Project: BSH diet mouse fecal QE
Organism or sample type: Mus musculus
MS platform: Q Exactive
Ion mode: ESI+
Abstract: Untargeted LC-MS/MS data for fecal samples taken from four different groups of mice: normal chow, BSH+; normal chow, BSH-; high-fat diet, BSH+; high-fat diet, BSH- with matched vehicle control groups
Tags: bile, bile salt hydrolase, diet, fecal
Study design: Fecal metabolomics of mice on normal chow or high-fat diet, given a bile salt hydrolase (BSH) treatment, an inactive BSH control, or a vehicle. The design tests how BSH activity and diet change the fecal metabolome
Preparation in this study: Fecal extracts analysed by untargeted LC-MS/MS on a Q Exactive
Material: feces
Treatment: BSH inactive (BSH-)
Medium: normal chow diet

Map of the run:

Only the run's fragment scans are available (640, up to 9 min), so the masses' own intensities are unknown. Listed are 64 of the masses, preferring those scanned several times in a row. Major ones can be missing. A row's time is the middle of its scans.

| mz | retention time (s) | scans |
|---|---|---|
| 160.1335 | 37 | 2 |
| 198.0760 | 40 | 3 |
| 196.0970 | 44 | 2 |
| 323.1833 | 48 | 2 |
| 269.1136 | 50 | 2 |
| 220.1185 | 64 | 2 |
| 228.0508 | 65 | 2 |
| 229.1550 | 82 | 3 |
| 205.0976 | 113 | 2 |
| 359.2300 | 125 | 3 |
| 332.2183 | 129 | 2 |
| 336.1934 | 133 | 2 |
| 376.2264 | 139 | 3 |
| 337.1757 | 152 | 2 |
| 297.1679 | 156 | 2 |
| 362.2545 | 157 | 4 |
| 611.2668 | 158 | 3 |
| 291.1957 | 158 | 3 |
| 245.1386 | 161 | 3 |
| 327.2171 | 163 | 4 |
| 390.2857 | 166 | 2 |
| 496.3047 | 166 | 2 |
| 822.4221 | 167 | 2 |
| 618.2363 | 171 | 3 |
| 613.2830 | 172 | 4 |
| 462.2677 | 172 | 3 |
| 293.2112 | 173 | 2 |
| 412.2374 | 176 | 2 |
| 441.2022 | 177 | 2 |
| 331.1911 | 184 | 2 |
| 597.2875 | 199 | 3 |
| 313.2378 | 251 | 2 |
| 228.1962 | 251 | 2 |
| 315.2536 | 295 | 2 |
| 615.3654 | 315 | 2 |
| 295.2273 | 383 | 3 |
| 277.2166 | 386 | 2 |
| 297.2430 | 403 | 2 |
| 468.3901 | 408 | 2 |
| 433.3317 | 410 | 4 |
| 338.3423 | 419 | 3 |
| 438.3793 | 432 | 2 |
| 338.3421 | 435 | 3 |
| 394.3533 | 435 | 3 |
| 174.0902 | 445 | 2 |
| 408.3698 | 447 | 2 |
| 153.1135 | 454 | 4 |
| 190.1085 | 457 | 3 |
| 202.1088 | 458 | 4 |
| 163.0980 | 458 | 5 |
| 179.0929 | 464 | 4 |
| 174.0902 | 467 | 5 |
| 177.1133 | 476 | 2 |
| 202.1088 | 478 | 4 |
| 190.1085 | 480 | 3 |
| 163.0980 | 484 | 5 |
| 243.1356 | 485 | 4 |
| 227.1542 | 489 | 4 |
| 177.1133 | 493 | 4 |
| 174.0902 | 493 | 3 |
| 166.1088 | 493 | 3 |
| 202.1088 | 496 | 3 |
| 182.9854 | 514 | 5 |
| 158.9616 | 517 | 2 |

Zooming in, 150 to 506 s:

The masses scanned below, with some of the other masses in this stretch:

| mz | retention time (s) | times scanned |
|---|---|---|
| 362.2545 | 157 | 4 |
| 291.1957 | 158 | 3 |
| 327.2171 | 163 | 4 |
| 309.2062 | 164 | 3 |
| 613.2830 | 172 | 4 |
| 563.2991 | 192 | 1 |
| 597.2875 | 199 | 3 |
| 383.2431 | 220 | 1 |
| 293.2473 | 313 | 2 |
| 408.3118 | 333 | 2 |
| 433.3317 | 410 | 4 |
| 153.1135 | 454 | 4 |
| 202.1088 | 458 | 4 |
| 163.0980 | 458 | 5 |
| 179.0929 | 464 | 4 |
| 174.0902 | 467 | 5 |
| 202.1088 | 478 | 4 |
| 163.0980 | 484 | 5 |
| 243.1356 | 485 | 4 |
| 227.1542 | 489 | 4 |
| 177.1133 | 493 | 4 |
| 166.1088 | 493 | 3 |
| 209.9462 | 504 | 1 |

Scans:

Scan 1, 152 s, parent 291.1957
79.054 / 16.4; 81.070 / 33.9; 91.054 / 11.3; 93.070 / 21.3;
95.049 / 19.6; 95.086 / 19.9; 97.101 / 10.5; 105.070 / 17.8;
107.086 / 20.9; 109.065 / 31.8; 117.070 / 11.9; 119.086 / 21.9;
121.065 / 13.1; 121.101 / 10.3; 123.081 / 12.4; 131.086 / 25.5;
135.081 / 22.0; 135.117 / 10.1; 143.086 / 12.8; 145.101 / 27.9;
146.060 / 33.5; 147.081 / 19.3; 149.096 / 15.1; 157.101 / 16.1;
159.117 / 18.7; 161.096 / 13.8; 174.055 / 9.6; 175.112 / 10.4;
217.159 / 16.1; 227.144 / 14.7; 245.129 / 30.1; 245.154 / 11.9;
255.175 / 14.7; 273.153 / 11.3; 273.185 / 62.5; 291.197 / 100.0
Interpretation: The ion is C18H27O3+.
Assigned peaks: 79.054 = C6H7+ | 81.070 = C6H9+ | 91.054 = C7H7+ | 93.070 = C7H9+ | 95.049 = C6H7O+ | 95.086 = C7H11+ | 97.101 = C7H13+ | 105.070 = C8H9+ | 107.086 = C8H11+ | 109.065 = C7H9O+ | 117.070 = C9H9+ | 119.086 = C9H11+ | 121.065 = C8H9O+ | 121.101 = C9H13+ | 123.081 = C8H11O+ | 131.086 = C10H11+ | 135.081 = C9H11O+ | 135.117 = C10H15+ | 143.086 = C11H11+ | 145.101 = C11H13+ | 147.081 = C10H11O+ | 149.096 = C10H13O+ | 157.101 = C12H13+ | 159.117 = C12H15+ | 161.096 = C11H13O+ | 175.112 = C12H15O+ | 217.159 = C15H21O+ loss of C3H6O2 | 227.144 = C16H19O+ | 245.154 = C16H21O2+ loss of C2H6O | 255.175 = C18H23O+ loss of 2 H2O | 273.185 = C18H25O2+ loss of H2O | 291.197 = precursor

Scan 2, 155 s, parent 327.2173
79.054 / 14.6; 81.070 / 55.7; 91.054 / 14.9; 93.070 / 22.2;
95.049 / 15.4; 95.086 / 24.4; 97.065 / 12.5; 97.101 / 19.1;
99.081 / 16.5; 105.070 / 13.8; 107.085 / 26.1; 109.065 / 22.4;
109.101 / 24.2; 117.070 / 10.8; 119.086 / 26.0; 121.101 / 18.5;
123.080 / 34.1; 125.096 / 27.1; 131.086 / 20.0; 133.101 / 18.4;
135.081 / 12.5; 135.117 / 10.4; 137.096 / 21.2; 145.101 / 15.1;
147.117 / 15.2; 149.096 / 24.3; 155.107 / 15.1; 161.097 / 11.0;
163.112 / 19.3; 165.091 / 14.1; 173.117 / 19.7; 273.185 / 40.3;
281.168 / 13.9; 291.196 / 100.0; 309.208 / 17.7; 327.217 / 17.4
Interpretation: Likely formula C18H30O5 ([M+H]+, ion C18H31O5+).
Assigned peaks: 79.054 = C6H7+ | 81.070 = C6H9+ | 91.054 = C7H7+ | 93.070 = C7H9+ | 95.049 = C6H7O+ | 95.086 = C7H11+ | 97.065 = C6H9O+ | 97.101 = C7H13+ | 99.081 = C6H11O+ | 105.070 = C8H9+ | 107.085 = C8H11+ | 109.065 = C7H9O+ | 109.101 = C8H13+ | 117.070 = C9H9+ | 119.086 = C9H11+ | 121.101 = C9H13+ | 123.080 = C8H11O+ | 125.096 = C8H13O+ | 131.086 = C10H11+ | 133.101 = C10H13+ | 135.081 = C9H11O+ | 135.117 = C10H15+ | 137.096 = C9H13O+ | 145.101 = C11H13+ | 147.117 = C11H15+ | 149.096 = C10H13O+ | 155.107 = C9H15O2+ | 161.097 = C11H13O+ | 163.112 = C11H15O+ | 165.091 = C10H13O2+ | 173.117 = C9H17O3+ | 273.185 = C18H25O2+ loss of 3 H2O | 291.196 = C18H27O3+ loss of 2 H2O | 327.217 = precursor

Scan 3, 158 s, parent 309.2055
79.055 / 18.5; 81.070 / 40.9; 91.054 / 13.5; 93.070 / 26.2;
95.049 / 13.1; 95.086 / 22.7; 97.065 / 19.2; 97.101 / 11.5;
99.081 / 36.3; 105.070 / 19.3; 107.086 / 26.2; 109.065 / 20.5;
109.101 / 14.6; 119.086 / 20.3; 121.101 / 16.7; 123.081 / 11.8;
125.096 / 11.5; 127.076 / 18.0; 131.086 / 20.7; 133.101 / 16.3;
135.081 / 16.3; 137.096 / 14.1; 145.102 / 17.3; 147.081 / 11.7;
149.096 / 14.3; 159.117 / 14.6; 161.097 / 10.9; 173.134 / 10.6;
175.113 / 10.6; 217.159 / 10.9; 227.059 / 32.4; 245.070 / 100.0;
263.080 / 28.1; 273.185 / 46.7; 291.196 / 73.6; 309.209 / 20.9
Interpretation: Appears at about the same time as scan 2, and together they fit one molecule, C18H30O5, as [M+H]+ there and [M+H-H2O]+ here. The ion is then C18H29O4+.
Assigned peaks: 79.055 = C6H7+ | 81.070 = C6H9+ | 91.054 = C7H7+ | 93.070 = C7H9+ | 95.049 = C6H7O+ | 95.086 = C7H11+ | 97.065 = C6H9O+ | 97.101 = C7H13+ | 99.081 = C6H11O+ | 105.070 = C8H9+ | 107.086 = C8H11+ | 109.065 = C7H9O+ | 109.101 = C8H13+ | 119.086 = C9H11+ | 121.101 = C9H13+ | 123.081 = C8H11O+ | 125.096 = C8H13O+ | 127.076 = C7H11O2+ | 131.086 = C10H11+ | 133.101 = C10H13+ | 135.081 = C9H11O+ | 137.096 = C9H13O+ | 145.102 = C11H13+ | 147.081 = C10H11O+ | 149.096 = C10H13O+ | 159.117 = C12H15+ | 161.097 = C11H13O+ | 173.134 = C13H17+ | 175.113 = C12H15O+ | 217.159 = C15H21O+ loss of C3H8O3 | 273.185 = C18H25O2+ loss of 2 H2O | 291.196 = C18H27O3+ loss of H2O | 309.209 = precursor

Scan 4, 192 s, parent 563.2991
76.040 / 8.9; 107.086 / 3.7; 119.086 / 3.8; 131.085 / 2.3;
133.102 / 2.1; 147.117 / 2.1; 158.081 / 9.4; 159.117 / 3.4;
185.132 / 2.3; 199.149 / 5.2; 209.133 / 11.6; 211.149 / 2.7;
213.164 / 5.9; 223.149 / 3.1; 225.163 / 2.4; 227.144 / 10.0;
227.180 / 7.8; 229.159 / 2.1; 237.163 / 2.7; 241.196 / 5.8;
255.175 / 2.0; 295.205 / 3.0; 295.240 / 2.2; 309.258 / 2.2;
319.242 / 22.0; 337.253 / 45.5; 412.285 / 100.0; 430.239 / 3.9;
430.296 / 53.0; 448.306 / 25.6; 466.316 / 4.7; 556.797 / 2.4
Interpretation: The ion is C26H47N2O9S+.

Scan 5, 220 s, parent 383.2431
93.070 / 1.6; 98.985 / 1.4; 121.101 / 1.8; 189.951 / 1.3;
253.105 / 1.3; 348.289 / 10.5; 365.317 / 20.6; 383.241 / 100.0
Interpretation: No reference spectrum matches. No confident formula. By mass alone: 121.101 C9H13+, 93.070 C7H9+.

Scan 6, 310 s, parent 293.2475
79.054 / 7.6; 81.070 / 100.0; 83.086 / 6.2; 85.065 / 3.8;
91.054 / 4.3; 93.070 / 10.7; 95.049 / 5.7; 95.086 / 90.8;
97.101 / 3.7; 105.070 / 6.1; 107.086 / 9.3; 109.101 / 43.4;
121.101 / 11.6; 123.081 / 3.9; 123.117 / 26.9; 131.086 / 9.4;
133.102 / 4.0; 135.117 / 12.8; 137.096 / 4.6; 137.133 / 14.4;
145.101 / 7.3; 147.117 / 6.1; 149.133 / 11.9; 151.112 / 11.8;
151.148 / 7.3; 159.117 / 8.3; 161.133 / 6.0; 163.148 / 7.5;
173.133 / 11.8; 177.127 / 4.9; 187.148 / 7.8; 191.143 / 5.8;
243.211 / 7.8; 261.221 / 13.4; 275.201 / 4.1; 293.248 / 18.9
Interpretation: A weak lead: FA 18:3 methyl ester, C19H32O2, [M+H]+.
Assigned peaks: 79.054 = C6H7+ | 81.070 = C6H9+ | 83.086 = C6H11+ | 91.054 = C7H7+ | 93.070 = C7H9+ | 95.049 = C6H7O+ | 95.086 = C7H11+ | 105.070 = C8H9+ | 107.086 = C8H11+ | 109.101 = C8H13+ | 121.101 = C9H13+ | 123.117 = C9H15+ | 131.086 = C10H11+ | 135.117 = C10H15+ | 137.096 = C9H13O+ | 137.133 = C10H17+ | 145.101 = C11H13+ | 147.117 = C11H15+ | 149.133 = C11H17+ | 151.112 = C10H15O+ | 151.148 = C11H19+ | 159.117 = C12H15+ | 161.133 = C12H17+ | 163.148 = C12H19+ | 177.127 = C12H17O+ | 191.143 = C13H19O+ | 243.211 = C18H27+ | 261.221 = C18H29O+ loss of CH4O | 293.248 = precursor

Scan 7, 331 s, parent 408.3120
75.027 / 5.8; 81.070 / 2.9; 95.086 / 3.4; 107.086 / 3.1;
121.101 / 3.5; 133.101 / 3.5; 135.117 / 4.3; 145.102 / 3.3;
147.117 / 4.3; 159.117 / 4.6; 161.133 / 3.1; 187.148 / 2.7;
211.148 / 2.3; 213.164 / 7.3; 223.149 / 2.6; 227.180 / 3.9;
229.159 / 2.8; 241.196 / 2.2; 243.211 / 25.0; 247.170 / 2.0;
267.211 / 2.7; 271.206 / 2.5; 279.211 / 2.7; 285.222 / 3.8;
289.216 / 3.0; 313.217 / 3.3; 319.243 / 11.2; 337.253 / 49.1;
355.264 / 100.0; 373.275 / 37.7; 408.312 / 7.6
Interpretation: [M+NH4]+ of C24H38O4; a weak lead is 7alpha-hydroxy-3-oxo-5beta-cholan-24-oate, CC(CCC(=O)O)C1CCC2C3C(O)CC4CC(=O)CCC4(C)C3CCC12C or something close to it. Likely class: Steroids and steroid derivatives.
Assigned peaks: 135.117 = C10H15+ | 147.117 = C11H15+ | 159.117 = C12H15+ | 213.164 = C16H21+ | 243.211 = C18H27+ | 319.243 = C24H31+ | 337.253 = C24H33O+ | 355.264 = C24H35O2+ loss of 2 H2O + NH3 | 373.275 = C24H37O3+ loss of H2O + NH3 | 408.312 = precursor

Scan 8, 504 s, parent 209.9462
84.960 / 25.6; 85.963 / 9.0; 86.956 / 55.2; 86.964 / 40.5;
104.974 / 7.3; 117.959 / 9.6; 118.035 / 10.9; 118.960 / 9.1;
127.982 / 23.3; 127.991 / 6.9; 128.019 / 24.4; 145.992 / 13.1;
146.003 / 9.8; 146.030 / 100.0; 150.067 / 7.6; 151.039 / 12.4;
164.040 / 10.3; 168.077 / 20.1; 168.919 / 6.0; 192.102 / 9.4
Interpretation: Reads as inorganic or metal-containing ion.

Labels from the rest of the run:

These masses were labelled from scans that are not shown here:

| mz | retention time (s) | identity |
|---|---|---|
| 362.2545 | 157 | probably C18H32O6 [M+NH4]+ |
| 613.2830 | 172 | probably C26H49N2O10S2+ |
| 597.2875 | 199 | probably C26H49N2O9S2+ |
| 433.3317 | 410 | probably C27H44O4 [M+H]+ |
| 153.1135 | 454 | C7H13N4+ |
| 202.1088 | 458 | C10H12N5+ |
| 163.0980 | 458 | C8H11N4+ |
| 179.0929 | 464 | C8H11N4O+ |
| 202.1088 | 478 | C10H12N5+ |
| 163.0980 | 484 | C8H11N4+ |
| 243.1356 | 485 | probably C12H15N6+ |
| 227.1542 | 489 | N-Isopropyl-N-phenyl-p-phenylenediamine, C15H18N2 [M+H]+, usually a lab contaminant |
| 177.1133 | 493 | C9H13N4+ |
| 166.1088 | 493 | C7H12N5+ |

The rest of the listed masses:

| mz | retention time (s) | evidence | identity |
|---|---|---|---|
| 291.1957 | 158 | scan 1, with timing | probably [M+H-2H2O]+ of the molecule that gives 327.2171 (C18H30O5) |
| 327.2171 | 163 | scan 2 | probably C18H30O5 [M+H]+ |
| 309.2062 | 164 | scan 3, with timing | probably [M+H-H2O]+ of the molecule that gives 327.2171 (C18H30O5) |
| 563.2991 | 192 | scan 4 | probably C26H47N2O9S+ |
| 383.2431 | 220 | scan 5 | no label |
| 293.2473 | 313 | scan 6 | tentatively FA 18:3 methyl ester, C19H32O2 [M+H]+ |
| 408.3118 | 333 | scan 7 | tentatively 7alpha-hydroxy-3-oxo-5beta-cholan-24-oate or an isomer, C24H38O4 [M+NH4]+ |
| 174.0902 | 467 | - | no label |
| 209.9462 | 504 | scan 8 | probably an inorganic or metal-containing ion |

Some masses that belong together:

- At 163 s, 3 masses probably come from one molecule, C18H30O5: 327.2171 [M+H]+, 309.2062 [M+H-H2O]+ and 291.1957 [M+H-2H2O]+.